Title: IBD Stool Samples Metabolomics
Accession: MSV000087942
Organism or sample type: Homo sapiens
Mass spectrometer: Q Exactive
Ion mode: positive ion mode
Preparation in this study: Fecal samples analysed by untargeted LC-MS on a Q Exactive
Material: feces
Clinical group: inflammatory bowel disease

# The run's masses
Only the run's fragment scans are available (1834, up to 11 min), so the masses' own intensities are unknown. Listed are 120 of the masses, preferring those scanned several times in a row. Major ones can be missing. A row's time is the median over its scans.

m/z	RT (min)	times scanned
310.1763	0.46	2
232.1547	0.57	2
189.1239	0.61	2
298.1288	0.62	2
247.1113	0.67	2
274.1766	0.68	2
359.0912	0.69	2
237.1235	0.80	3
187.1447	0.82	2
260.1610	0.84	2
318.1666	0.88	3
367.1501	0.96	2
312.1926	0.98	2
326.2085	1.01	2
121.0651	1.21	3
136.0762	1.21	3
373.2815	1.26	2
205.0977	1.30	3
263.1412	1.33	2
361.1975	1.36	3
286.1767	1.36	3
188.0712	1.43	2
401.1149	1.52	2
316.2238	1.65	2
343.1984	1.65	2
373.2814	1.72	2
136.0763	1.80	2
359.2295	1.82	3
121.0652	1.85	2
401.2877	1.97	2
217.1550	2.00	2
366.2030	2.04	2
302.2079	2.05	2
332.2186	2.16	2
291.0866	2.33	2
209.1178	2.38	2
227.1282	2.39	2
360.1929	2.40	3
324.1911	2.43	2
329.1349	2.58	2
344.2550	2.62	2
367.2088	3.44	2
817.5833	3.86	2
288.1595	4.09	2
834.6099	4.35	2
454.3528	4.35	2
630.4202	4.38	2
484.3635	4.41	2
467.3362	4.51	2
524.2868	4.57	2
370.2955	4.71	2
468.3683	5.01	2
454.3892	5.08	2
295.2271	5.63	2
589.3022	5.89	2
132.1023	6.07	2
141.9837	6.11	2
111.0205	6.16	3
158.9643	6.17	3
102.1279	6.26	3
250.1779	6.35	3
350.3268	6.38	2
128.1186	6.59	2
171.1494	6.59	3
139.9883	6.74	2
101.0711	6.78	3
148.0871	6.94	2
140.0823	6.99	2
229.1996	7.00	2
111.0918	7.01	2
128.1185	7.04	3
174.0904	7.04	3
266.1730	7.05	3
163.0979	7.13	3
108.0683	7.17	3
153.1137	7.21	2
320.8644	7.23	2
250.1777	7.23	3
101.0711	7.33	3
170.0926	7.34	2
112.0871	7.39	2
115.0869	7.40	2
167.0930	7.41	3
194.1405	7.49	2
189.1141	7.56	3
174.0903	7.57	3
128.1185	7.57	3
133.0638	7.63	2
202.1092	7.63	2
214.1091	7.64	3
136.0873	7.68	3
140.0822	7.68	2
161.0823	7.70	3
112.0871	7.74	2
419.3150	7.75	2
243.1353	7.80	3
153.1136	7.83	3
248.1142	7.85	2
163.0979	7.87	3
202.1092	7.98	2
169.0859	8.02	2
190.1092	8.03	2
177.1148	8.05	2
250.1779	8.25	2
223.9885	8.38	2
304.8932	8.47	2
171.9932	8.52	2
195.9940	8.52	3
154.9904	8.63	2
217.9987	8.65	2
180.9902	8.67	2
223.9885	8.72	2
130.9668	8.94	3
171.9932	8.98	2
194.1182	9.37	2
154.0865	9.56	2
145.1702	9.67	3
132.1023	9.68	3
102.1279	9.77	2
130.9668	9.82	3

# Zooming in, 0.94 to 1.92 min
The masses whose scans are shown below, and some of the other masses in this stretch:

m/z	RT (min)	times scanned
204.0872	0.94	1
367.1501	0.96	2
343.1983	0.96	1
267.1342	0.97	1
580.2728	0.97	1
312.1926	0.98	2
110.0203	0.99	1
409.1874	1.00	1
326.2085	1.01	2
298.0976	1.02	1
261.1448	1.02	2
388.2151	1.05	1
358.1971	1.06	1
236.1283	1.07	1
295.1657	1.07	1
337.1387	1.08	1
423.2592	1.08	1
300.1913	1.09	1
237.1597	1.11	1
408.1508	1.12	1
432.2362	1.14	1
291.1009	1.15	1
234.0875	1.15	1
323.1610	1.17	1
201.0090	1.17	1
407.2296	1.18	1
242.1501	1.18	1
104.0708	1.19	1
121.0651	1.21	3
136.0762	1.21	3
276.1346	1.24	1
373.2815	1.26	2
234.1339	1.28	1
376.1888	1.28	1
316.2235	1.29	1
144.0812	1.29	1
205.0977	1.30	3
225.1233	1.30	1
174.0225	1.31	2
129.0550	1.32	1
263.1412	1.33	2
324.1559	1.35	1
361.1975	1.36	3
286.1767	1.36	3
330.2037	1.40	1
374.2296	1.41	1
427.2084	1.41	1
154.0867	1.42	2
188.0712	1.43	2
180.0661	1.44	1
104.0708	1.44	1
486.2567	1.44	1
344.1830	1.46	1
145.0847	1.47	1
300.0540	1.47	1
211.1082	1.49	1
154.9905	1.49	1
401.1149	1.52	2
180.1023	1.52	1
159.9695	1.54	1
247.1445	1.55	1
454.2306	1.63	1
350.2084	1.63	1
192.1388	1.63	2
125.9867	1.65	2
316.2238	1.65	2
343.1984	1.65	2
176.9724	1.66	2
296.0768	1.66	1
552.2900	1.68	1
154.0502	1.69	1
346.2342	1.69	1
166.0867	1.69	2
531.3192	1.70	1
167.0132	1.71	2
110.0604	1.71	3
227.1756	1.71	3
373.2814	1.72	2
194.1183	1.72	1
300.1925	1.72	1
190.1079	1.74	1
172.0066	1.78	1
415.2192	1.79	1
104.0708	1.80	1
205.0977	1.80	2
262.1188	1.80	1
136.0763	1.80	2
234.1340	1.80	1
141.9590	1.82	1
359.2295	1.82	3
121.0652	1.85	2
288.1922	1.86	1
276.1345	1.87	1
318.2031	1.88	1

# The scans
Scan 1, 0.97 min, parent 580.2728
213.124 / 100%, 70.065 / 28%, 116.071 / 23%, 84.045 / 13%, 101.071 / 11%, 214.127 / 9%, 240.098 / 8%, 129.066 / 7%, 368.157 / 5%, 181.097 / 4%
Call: Likely formula C25H37N7O9 ([M+H]+, ion C25H38N7O9+).
Annotated peaks:
- 70.065 C4H8N+
- 84.045 C4H6NO+
- 101.071 C4H9N2O+
- 116.071 C5H10NO2+
- 129.066 C5H9N2O2+
- 181.097 C9H13N2O2+
- 213.124 C10H17N2O3+
- 240.098 C10H14N3O4+
- 368.157 C15H22N5O6+
Possible structures for C25H37N7O9 [M+H]+ (probability):
- NC(=O)CCC(NC(=O)C1CCC(=O)N1)C(=O)NC(CCC(N)=O)C(=O)N1CCCC1C(=O)N1CCCC1C(=O)O (in silico): 23%
- other: 77%

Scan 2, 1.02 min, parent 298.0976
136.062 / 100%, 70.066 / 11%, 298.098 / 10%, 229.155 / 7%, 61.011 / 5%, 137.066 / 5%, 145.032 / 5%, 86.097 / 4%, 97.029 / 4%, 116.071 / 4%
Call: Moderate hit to 5'-methylthioadenosine, c12ncnc(N)c1ncn2C1OC(CSC)C(O)C1O; C11H15N5O3S as [M+H]+. The formula is firmer than the structure.
Annotated peaks:
- 61.011 C2H5S+
- 97.029 C5H5O2+
- 136.062 C5H6N5+
- 145.032 C6H9O2S+
- 298.098 precursor

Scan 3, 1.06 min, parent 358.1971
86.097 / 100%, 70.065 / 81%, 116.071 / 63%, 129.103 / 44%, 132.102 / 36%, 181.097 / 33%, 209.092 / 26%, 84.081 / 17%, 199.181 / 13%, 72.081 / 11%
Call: Likely formula C16H27N3O6 ([M+H]+, ion C16H28N3O6+).
Annotated peaks:
- 70.065 C4H8N+
- 72.081 C4H10N+
- 84.081 C5H10N+
- 86.097 C5H12N+
- 116.071 C5H10NO2+
- 129.103 C6H13N2O+
- 132.102 C6H14NO2+
- 181.097 C9H13N2O2+
- 199.181 C11H23N2O+
- 209.092 C10H13N2O3+
Possible structures for C16H27N3O6 [M+H]+ (probability):
- Pro-Glu-Ile, CCC(C)C(NC(=O)C(CCC(=O)O)NC(=O)C1CCCN1)C(=O)O: 12%
- Glu-Ile-Pro, CCC(C)C(NC(=O)C(N)CCC(=O)O)C(=O)N1CCCC1C(=O)O: 3%
- other: 85%

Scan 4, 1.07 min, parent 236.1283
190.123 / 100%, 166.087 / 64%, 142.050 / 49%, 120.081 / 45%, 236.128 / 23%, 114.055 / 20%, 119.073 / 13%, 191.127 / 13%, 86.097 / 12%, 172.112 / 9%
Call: Likely formula C13H17NO3 ([M+H]+, ion C13H18NO3+).
Annotated peaks:
- 86.097 C5H12N+
- 114.055 C5H8NO2+
- 119.073 C8H9N+•
- 120.081 C8H10N+
- 142.050 C6H8NO3+ loss of C7H10
- 166.087 C9H12NO2+ loss of C4H6O
- 172.112 C12H14N+ loss of CH2O2 + H2O
- 190.123 C12H16NO+ loss of CH2O2
- 236.128 precursor

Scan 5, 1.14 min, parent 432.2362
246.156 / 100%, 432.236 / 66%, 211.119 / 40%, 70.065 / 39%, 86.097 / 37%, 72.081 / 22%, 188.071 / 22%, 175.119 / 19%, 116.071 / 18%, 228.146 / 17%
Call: Fragments with one fitting formula: 116.071 C5H10NO2+, 86.097 C5H12N+, 72.081 C4H10N+, 70.065 C4H8N+.

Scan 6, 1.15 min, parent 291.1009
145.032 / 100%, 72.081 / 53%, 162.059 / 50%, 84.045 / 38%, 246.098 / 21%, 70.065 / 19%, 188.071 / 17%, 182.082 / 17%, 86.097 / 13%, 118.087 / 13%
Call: Tentatively CC=CSCC(NC(=O)CCC(N)C(=O)O)C(=O)O (C11H18N2O5S, [M+H]+).
Annotated peaks:
- 70.065 C4H8N+
- 72.081 C4H10N+
- 84.045 C4H6NO+
- 86.097 C5H12N+
- 118.087 C5H12NO2+
- 145.032 C6H9O2S+
- 162.059 C6H12NO2S+
- 182.082 C9H12NO3+
- 188.071 C11H10NO2+
Possible structures for C11H18N2O5S [M+H]+ (probability):
- CC=CSCC(NC(=O)CCC(N)C(=O)O)C(=O)O: 63%
- other: 37%

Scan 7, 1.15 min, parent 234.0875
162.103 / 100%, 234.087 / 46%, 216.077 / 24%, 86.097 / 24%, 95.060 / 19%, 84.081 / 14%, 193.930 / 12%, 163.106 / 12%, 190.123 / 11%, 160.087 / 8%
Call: Ion formula C11H12N3O3+; adduct and structure open.
Annotated peaks:
- 95.060 C5H7N2+
- 160.087 C9H10N3+ loss of C2H2O3
- 162.103 C9H12N3+ loss of C2O3
- 216.077 C11H10N3O2+ loss of H2O
- 234.087 precursor
Possible structures for C11H11N3O3 [M+H]+ (probability):
- O=Cc1cccn1C(Cc1cnc[nH]1)C(=O)O (in silico): 16%
- other: 84%

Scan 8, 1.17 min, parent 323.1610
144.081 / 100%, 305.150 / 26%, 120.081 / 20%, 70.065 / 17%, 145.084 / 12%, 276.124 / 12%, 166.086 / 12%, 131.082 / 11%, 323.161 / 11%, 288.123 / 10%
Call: Likely formula C16H22N2O5 ([M+H]+, ion C16H23N2O5+).
Annotated peaks:
- 70.065 C4H8N+
- 120.081 C8H10N+
- 131.082 C5H11N2O2+
- 144.081 C10H10N+
- 166.086 C9H12NO2+
- 276.124 C15H18NO4+ loss of CH5NO
- 288.123 C16H18NO4+ loss of H2O + NH3
- 305.150 C16H21N2O4+ loss of H2O
- 323.161 precursor

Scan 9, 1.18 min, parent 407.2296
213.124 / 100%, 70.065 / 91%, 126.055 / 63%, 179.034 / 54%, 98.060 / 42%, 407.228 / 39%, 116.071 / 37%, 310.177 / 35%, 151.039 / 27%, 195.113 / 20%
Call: Likely formula C20H30N4O5 ([M+H]+, ion C20H31N4O5+).
Annotated peaks:
- 70.065 C4H8N+
- 98.060 C5H8NO+
- 116.071 C5H10NO2+
- 126.055 C6H8NO2+
- 151.039 C8H7O3+
- 179.034 C9H7O4+
- 195.113 C10H15N2O2+
- 213.124 C10H17N2O3+
- 310.177 C15H24N3O4+ loss of C5H7NO
- 407.228 precursor
Possible structures for C20H30N4O5 [M+H]+ (probability):
- O=C(O)C1CCCN1C(=O)C1CCCN1C(=O)C1CCCN1C(=O)C1CCCN1 (in silico): 22%
- O=C(OC(=O)C1CCCN1C(=O)C1CCCN1)C1CCCN1C(=O)C1CCCN1: 3%
- other: 75%

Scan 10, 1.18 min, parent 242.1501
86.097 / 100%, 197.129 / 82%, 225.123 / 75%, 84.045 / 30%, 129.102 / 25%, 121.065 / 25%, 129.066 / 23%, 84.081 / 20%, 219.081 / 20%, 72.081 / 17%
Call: Likely formula C11H19N3O3 ([M+H]+, ion C11H20N3O3+).
Annotated peaks:
- 72.081 C4H10N+
- 84.045 C4H6NO+
- 84.081 C5H10N+
- 86.097 C5H12N+
- 121.065 C8H9O+
- 129.066 C5H9N2O2+
- 129.102 C6H13N2O+
- 197.129 C10H17N2O2+ loss of CH3NO
- 225.123 C11H17N2O3+ loss of NH3
Possible structures for C11H19N3O3 [M+H]+ (probability):
- CC(C)CC1NC(=O)C(CCC(N)=O)NC1=O: 53%
- other: 47%

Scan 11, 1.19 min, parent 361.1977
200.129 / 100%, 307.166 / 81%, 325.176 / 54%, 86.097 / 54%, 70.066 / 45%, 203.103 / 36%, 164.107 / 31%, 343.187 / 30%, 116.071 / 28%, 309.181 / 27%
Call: Likely formula C16H28N2O7 ([M+H]+, ion C16H29N2O7+).
Annotated peaks:
- 70.066 C4H8N+
- 86.097 C5H12N+
- 116.071 C5H10NO2+
- 164.107 C10H14NO+
- 200.129 C10H18NO3+
- 203.103 C8H15N2O4+
- 307.166 C16H23N2O4+ loss of 3 H2O
- 325.176 C16H25N2O5+ loss of 2 H2O
- 343.187 C16H27N2O6+ loss of H2O

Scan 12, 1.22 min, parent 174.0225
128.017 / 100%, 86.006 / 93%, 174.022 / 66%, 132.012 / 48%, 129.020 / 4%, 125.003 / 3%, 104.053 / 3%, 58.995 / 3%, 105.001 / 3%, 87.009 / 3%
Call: Likely formula C6H7NO3S ([M+H]+, ion C6H8NO3S+).
Annotated peaks:
- 86.006 C3H4NS+ loss of C3H4O3
- 128.017 C5H6NOS+ loss of CH2O2
- 132.012 C4H6NO2S+ loss of C2H2O
- 174.022 precursor
Possible structures for C6H7NO3S [M+H]+ (probability):
- CC(=O)C1=NC(C(=O)O)CS1 (in silico): 21%
- 7-oxo-4-thia-1-azabicyclo[3.2.0]heptane-2-carboxylic acid, O=C(O)C1CSC2CC(=O)N21: 7%
- other: 72%

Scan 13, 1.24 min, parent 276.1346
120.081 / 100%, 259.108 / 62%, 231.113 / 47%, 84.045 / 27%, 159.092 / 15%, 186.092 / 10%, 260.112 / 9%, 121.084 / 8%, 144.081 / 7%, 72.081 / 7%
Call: Ion formula C14H18N3O3+; adduct and structure open.
Annotated peaks:
- 72.081 C4H10N+
- 84.045 C4H6NO+
- 120.081 C8H10N+
- 144.081 C10H10N+
- 159.092 C10H11N2+
- 186.092 C12H12NO+ loss of C2H6N2O2
- 231.113 C13H15N2O2+ loss of CH3NO
- 259.108 C14H15N2O3+ loss of NH3

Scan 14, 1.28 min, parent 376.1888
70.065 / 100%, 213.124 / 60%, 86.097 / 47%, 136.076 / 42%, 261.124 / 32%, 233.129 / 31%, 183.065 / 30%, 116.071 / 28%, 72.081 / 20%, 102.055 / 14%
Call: Tentatively Tyr-Pro-Pro, NC(Cc1ccc(O)cc1)C(=O)N1CCCC1C(=O)N1CCCC1C(=O)O or a related isomer (C19H25N3O5, [M+H]+).
Annotated peaks:
- 70.065 C4H8N+
- 72.081 C4H10N+
- 86.097 C5H12N+
- 102.055 C4H8NO2+
- 116.071 C5H10NO2+
- 136.076 C8H10NO+
- 183.065 C9H11O4+
- 213.124 C10H17N2O3+
- 233.129 C13H17N2O2+
- 261.124 C14H17N2O3+

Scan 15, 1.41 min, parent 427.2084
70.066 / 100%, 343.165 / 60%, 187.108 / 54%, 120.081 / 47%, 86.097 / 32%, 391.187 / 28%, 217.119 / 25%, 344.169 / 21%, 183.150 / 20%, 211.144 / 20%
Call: Likely formula C20H30N2O8 ([M+H]+, ion C20H31N2O8+). This scan alone may not settle the call.
Annotated peaks:
- 70.066 C4H8N+
- 86.097 C5H12N+
- 120.081 C8H10N+
- 183.150 C10H19N2O+
- 187.108 C8H15N2O3+
- 211.144 C11H19N2O2+
- 217.119 C9H17N2O4+
- 343.165 C19H23N2O4+
- 391.187 C20H27N2O6+ loss of 2 H2O
Possible structures for C20H30N2O8 [M+H]+ (probability):
- CC(C)C(NC(=O)C(Cc1ccccc1)NCC(=O)C(O)C(O)C(O)CO)C(=O)O (in silico): 11%
- other: 89%

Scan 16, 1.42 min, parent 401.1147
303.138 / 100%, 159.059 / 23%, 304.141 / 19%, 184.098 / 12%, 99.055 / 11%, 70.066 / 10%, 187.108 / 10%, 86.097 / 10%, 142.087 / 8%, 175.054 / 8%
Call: Tentatively S-acetylphosphopantotheine, CC(=O)SCCNC(=O)CCNC(=O)C(O)C(C)(C)COP(=O)(O)O (C13H25N2O8PS, [M+H]+).
Annotated peaks:
- 70.066 C4H8N+
- 86.097 C5H12N+
- 99.055 C4H7N2O+
- 142.087 C7H12NO2+
- 159.059 C6H11N2OS+
- 175.054 C6H11N2O2S+
- 184.098 C9H14NO3+
- 187.108 C8H15N2O3+
- 303.138 C13H23N2O4S+ loss of H3PO4
Possible structures for C13H25N2O8PS [M+H]+ (probability):
- S-acetylphosphopantotheine, CC(=O)SCCNC(=O)CCNC(=O)C(O)C(C)(C)COP(=O)(O)O: 66%
- other: 34%

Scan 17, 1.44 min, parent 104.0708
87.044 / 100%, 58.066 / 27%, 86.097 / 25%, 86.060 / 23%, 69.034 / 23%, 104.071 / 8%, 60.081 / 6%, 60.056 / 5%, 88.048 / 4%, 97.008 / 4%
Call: C4H9NO2, [M+H]+: gamma-Aminobutyric acid or an isomer (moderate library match). NCCCC(=O)O The isomer 3-aminoisobutanoic acid (CC(CN)C(=O)O) fits about as well.
Annotated peaks:
- 60.081 C3H10N+ loss of CO2
- 69.034 C4H5O+ loss of H2O + NH3
- 86.060 C4H8NO+ loss of H2O
- 87.044 C4H7O2+ loss of NH3
- 104.071 precursor

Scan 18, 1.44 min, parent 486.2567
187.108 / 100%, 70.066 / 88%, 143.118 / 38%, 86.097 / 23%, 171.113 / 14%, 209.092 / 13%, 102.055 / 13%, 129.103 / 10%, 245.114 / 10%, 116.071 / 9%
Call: Likely formula C21H35N5O8 ([M+H]+, ion C21H36N5O8+).
Annotated peaks:
- 70.066 C4H8N+
- 86.097 C5H12N+
- 102.055 C4H8NO2+
- 116.071 C5H10NO2+
- 129.103 C6H13N2O+
- 143.118 C7H15N2O+
- 171.113 C8H15N2O2+
- 187.108 C8H15N2O3+
- 209.092 C10H13N2O3+
- 245.114 C10H17N2O5+

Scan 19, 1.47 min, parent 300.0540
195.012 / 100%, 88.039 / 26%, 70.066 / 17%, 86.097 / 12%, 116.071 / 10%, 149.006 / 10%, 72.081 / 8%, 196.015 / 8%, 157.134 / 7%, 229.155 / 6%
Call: Ion formula probably C12H14NO6S+.
Annotated peaks:
- 70.066 C4H8N+
- 72.081 C4H10N+
- 88.039 C3H6NO2+
- 116.071 C5H10NO2+
- 149.006 C8H5OS+
- 195.012 C9H7O3S+

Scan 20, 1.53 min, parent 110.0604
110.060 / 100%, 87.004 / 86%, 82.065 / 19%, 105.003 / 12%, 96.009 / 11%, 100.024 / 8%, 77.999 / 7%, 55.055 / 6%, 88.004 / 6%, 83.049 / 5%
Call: Ion formula probably C6H8NO+. This scan alone may not settle the call.

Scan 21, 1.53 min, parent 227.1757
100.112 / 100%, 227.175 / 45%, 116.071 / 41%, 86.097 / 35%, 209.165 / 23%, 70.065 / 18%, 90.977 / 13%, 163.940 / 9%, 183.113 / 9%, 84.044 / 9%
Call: Ion formula C12H23N2O2+; adduct and structure open. This scan alone may not settle the call.
Annotated peaks:
- 70.065 C4H8N+
- 84.044 C4H6NO+
- 86.097 C5H12N+
- 100.112 C6H14N+
- 116.071 C5H10NO2+
- 183.113 C9H15N2O2+ loss of C3H8
- 209.165 C12H21N2O+ loss of H2O
- 227.175 precursor

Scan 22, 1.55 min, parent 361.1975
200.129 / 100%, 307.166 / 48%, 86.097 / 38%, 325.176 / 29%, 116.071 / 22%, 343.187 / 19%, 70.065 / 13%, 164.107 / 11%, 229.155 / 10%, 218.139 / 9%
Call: Likely formula C16H28N2O7 ([M+H]+, ion C16H29N2O7+).
Annotated peaks:
- 70.065 C4H8N+
- 86.097 C5H12N+
- 116.071 C5H10NO2+
- 164.107 C10H14NO+
- 200.129 C10H18NO3+
- 218.139 C10H20NO4+
- 229.155 C11H21N2O3+
- 307.166 C16H23N2O4+ loss of 3 H2O
- 325.176 C16H25N2O5+ loss of 2 H2O
- 343.187 C16H27N2O6+ loss of H2O

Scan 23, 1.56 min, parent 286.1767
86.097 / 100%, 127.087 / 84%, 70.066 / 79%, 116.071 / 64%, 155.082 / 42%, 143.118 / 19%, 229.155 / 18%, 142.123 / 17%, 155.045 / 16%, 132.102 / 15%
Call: Likely formula C13H23N3O4 ([M+H]+, ion C13H24N3O4+). This scan alone may not settle the call.
Annotated peaks:
- 70.066 C4H8N+
- 86.097 C5H12N+
- 116.071 C5H10NO2+
- 127.087 C6H11N2O+
- 132.102 C6H14NO2+
- 142.123 C8H16NO+
- 143.118 C7H15N2O+
- 155.045 C6H7N2O3+
- 155.082 C7H11N2O2+
- 229.155 C11H21N2O3+ loss of C2H3NO
Possible structures for C13H23N3O4 [M+H]+ (probability):
- Gly-Ile-Pro, CCC(C)C(NC(=O)CN)C(=O)N1CCCC1C(=O)O: 35%
- other: 65%

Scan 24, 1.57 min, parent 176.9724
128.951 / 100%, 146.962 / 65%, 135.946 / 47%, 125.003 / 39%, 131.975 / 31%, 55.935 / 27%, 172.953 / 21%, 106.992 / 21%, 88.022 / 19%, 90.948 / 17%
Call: Likely inorganic or metal-containing ion.

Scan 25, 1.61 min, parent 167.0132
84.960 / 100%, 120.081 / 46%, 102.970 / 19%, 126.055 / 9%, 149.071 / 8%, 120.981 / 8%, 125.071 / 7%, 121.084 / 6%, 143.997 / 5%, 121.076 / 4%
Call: Likely calcium adduct ion: CaC5H7N2O2+. This scan alone may not settle the call.

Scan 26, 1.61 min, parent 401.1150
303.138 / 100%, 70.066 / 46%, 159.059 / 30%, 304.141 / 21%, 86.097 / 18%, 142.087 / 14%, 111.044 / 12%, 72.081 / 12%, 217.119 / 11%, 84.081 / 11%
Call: Tentatively S-acetylphosphopantotheine, CC(=O)SCCNC(=O)CCNC(=O)C(O)C(C)(C)COP(=O)(O)O (C13H25N2O8PS, [M+H]+).
Annotated peaks:
- 70.066 C4H8N+
- 72.081 C4H10N+
- 84.081 C5H10N+
- 86.097 C5H12N+
- 111.044 C6H7O2+
- 142.087 C7H12NO2+
- 159.059 C6H11N2OS+
- 303.138 C13H23N2O4S+ loss of H3PO4
Possible structures for C13H25N2O8PS [M+H]+ (probability):
- S-acetylphosphopantotheine, CC(=O)SCCNC(=O)CCNC(=O)C(O)C(C)(C)COP(=O)(O)O: 63%
- other: 37%

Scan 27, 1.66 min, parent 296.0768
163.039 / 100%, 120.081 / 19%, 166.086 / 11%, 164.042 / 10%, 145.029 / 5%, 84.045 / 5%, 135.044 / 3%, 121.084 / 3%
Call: Likely formula C13H13NO7 ([M+H]+, ion C13H14NO7+).
Annotated peaks:
- 84.045 C4H6NO+
- 120.081 C8H10N+
- 145.029 C9H5O2+
- 163.039 C9H7O3+
- 166.086 C9H12NO2+
Possible structures for C13H13NO7 [M+H]+ (probability):
- N-Caffeoyl-aspartic acid, O=C(O)CC(NC(=O)C=Cc1ccc(O)c(O)c1)C(=O)O: 46%
- other: 54%

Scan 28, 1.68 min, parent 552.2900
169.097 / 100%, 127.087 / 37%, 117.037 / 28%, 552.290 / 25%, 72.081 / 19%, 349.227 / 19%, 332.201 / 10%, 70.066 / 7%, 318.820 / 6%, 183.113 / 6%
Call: Fragments with one fitting formula: 169.097 C8H13N2O2+, 127.087 C6H11N2O+, 72.081 C4H10N+, 70.066 C4H8N+. Candidate ion formulas, none certain: C31H42N3O4S+, score 0.33.

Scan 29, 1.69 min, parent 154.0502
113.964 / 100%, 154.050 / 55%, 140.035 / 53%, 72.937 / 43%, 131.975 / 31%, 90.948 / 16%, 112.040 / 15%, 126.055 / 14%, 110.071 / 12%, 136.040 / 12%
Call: Likely formula C7H7NO3 ([M+H]+, ion C7H8NO3+). Much of the strong signal is not assigned to this ion.

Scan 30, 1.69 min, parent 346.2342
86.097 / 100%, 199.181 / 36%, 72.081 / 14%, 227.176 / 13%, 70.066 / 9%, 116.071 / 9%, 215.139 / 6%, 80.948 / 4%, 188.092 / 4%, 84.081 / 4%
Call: Tentatively Leu-Leu-Thr, CC(C)CC(N)C(=O)NC(CC(C)C)C(=O)NC(C(=O)O)C(C)O or a related isomer (C16H31N3O5, [M+H]+).
Annotated peaks:
- 70.066 C4H8N+
- 72.081 C4H10N+
- 84.081 C5H10N+
- 86.097 C5H12N+
- 116.071 C5H10NO2+
- 188.092 C8H14NO4+
- 199.181 C11H23N2O+
- 215.139 C10H19N2O3+
- 227.176 C12H23N2O2+

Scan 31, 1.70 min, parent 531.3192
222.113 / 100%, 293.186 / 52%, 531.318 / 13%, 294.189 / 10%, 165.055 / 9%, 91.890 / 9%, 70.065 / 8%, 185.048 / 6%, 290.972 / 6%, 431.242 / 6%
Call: [M+H]+ of C28H42N4O6, probably Kukoamine A, O=C(CCc1ccc(O)c(O)c1)NCCCNCCCCNCCCNC(=O)CCc1ccc(O)c(O)c1. Likely class: Phenols.
Annotated peaks:
- 70.065 C4H8N+
- 165.055 C9H9O3+ (*C(=O)CCc1ccc(O)c(O)c1)
- 222.113 C12H16NO3+ (*CCCNC(=O)CCc1ccc(O)c(O)c1)
- 293.186 C16H25N2O3+ (*CCCCNCCCNC(=O)CCc1ccc(O)c(O)c1)
- 531.318 precursor
Possible structures for C28H42N4O6 [M+H]+ (probability):
- Kukoamine A, O=C(CCc1ccc(O)c(O)c1)NCCCNCCCCNCCCNC(=O)CCc1ccc(O)c(O)c1: 79%
- Kukoamine B, NCCCN(CCCCNCCCNC(=O)CCc1ccc(O)c(O)c1)C(=O)CCc1ccc(O)c(O)c1: 14%
- other: 7%

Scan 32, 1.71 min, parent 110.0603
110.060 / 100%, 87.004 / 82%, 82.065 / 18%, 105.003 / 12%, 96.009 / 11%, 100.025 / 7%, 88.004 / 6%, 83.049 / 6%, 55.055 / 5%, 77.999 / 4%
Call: Ion formula probably C6H8NO+. This scan alone may not settle the call.

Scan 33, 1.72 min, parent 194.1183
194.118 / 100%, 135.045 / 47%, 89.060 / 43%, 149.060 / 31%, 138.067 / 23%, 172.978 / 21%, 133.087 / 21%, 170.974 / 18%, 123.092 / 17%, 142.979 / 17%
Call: Ion formula probably C11H16NO2+.
Annotated peaks:
- 135.045 C8H7O2+ loss of C3H9N
- 138.067 C8H10O2+•
- 149.060 C9H9O2+ loss of C2H7N
- 194.118 precursor

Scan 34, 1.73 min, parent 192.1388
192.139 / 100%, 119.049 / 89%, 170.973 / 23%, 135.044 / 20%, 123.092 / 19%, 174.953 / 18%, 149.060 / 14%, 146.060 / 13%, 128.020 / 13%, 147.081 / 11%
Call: Likely formula C12H17NO ([M+H]+, ion C12H18NO+).
Annotated peaks:
- 119.049 C8H7O+ loss of C4H11N
- 147.081 C10H11O+ loss of C2H7N
- 192.139 precursor
Possible structures for C12H17NO [M+H]+ (probability):
- DEET, CCN(CC)C(=O)c1cccc(C)c1: 9%
- N-butyl-4-methylbenzamide, CCCCNC(=O)c1ccc(C)cc1: 4%
- other: 87%

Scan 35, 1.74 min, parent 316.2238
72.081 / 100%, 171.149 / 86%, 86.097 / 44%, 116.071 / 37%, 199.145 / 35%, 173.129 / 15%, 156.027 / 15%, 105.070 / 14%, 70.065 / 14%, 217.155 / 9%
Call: Tentatively CC(C)C(N)C(=O)NC(C(=O)NC(C(=O)O)C(C)C)C(C)C or a related isomer (C15H29N3O4, [M+H]+).
Annotated peaks:
- 70.065 C4H8N+
- 72.081 C4H10N+
- 86.097 C5H12N+
- 105.070 C8H9+
- 116.071 C5H10NO2+
- 171.149 C9H19N2O+
- 173.129 C8H17N2O2+
- 199.145 C10H19N2O2+
- 217.155 C10H21N2O3+ loss of C5H9NO

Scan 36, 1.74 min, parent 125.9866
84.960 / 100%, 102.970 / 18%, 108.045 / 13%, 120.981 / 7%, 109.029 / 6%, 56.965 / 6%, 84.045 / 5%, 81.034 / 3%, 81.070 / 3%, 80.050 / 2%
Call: Likely calcium adduct ion: CaC3H4NO2+.

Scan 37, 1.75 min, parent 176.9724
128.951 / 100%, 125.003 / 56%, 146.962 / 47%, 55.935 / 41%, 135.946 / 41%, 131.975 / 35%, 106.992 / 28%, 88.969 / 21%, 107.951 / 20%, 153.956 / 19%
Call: Likely inorganic or metal-containing ion.

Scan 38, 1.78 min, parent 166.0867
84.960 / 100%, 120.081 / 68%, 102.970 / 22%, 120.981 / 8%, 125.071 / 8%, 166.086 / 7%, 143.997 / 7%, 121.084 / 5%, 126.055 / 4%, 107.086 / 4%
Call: Ion formula C9H12NO2+; adduct and structure open. Much of the strong signal is not assigned to this ion.

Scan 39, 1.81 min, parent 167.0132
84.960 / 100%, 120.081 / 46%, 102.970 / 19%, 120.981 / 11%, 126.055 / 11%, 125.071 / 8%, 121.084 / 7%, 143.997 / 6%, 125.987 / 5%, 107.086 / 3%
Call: Likely calcium adduct ion: CaC5H7N2O2+. This scan alone may not settle the call.

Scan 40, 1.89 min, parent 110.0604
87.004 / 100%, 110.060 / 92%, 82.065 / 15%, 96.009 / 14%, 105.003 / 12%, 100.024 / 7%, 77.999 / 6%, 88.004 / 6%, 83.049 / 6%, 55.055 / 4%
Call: Ion formula C6H8NO+; adduct and structure open. This scan alone may not settle the call. Much of the strong signal is not assigned to this ion.

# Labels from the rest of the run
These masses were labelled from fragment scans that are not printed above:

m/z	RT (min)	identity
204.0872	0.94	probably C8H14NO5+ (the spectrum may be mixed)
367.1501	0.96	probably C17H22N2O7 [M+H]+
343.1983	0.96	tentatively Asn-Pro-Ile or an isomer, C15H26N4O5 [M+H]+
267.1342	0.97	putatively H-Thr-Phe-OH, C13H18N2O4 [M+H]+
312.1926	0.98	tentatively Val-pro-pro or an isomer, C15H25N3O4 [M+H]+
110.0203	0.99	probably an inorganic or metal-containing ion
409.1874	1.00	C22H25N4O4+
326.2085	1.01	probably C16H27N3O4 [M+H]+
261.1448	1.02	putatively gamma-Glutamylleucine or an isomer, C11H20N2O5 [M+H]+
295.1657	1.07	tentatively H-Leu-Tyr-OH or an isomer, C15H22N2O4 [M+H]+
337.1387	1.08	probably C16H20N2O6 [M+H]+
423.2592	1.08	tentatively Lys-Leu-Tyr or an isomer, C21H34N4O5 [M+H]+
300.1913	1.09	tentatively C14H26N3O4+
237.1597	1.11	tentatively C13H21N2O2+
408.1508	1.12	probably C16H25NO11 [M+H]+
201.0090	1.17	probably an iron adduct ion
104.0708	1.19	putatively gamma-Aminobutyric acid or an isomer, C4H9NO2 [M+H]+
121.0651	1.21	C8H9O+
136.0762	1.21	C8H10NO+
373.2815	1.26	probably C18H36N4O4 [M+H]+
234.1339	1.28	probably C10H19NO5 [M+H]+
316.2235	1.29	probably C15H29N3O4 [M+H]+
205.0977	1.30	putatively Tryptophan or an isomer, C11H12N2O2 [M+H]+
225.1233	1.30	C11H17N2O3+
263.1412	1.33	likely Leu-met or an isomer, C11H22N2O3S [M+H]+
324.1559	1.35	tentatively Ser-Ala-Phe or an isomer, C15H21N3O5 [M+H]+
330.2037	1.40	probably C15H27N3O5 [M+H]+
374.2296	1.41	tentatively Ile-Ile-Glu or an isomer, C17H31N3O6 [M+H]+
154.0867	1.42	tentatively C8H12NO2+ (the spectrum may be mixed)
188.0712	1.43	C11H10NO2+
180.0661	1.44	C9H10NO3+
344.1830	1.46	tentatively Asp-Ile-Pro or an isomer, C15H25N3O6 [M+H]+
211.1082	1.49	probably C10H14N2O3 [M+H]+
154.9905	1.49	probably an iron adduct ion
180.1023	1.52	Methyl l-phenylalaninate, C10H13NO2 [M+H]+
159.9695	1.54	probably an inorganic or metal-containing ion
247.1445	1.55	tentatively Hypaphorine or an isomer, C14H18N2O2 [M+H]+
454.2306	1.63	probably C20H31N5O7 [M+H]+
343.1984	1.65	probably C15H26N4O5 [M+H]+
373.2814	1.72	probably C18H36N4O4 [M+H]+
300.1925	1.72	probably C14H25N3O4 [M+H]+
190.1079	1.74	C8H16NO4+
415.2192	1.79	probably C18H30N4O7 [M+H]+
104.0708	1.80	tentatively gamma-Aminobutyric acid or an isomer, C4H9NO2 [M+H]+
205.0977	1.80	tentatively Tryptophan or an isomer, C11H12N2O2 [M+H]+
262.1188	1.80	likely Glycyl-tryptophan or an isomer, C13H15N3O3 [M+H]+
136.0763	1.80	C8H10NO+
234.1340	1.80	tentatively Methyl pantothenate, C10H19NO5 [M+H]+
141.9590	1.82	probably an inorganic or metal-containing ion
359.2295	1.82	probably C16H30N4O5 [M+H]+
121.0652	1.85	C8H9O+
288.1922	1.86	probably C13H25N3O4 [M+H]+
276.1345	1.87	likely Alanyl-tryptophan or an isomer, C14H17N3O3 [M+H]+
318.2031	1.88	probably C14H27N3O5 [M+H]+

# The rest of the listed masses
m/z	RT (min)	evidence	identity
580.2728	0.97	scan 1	probably C25H37N7O9 [M+H]+
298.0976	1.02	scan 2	tentatively 5'-methylthioadenosine or an isomer, C11H15N5O3S [M+H]+
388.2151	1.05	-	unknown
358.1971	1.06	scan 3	probably C16H27N3O6 [M+H]+
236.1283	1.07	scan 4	probably C13H17NO3 [M+H]+
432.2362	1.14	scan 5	unknown
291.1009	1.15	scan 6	tentatively CC=CSCC(NC(=O)CCC(N)C(=O)O)C(=O)O, C11H18N2O5S [M+H]+
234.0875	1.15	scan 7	C11H12N3O3+
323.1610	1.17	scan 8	probably C16H22N2O5 [M+H]+
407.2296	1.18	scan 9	probably C20H30N4O5 [M+H]+
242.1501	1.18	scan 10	probably C11H19N3O3 [M+H]+
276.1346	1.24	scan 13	C14H18N3O3+
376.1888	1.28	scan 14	tentatively Tyr-Pro-Pro or an isomer, C19H25N3O5 [M+H]+
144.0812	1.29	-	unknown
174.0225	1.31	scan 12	probably C6H7NO3S [M+H]+
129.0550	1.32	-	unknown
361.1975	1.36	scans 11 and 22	probably C16H28N2O7 [M+H]+
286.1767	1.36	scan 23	probably C13H23N3O4 [M+H]+
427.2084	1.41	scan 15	probably C20H30N2O8 [M+H]+
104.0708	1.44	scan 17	tentatively gamma-Aminobutyric acid or an isomer, C4H9NO2 [M+H]+
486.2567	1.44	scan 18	probably C21H35N5O8 [M+H]+
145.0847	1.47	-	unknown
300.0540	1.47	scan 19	tentatively C12H14NO6S+
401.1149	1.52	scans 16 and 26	tentatively S-acetylphosphopantotheine, C13H25N2O8PS [M+H]+
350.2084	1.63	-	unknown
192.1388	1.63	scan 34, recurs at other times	probably C12H17NO [M+H]+ (perhaps background, or a peak's tail)
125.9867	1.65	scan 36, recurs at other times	probably a calcium adduct ion (perhaps background, or a peak's tail)
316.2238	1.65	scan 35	tentatively CC(C)C(N)C(=O)NC(C(=O)NC(C(=O)O)C(C)C)C(C)C or an isomer, C15H29N3O4 [M+H]+
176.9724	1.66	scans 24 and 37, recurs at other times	probably an inorganic or metal-containing ion (perhaps background, or a peak's tail)
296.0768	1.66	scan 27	probably C13H13NO7 [M+H]+
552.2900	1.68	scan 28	unknown
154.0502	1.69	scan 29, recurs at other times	probably C7H7NO3 [M+H]+ (the spectrum may be mixed) (perhaps background, or a peak's tail)
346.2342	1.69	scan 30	tentatively Leu-Leu-Thr or an isomer, C16H31N3O5 [M+H]+
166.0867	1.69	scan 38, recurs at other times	probably C9H12NO2+ (the spectrum may be mixed) (perhaps background, or a peak's tail)
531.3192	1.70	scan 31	likely Kukoamine A, C28H42N4O6 [M+H]+
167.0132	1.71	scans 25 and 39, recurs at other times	probably a calcium adduct ion (perhaps background, or a peak's tail)
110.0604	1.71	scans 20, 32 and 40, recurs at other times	tentatively C6H8NO+ (perhaps background, or a peak's tail)
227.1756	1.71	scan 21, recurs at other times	probably C12H23N2O2+ (perhaps background, or a peak's tail)
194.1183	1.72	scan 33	tentatively C11H16NO2+
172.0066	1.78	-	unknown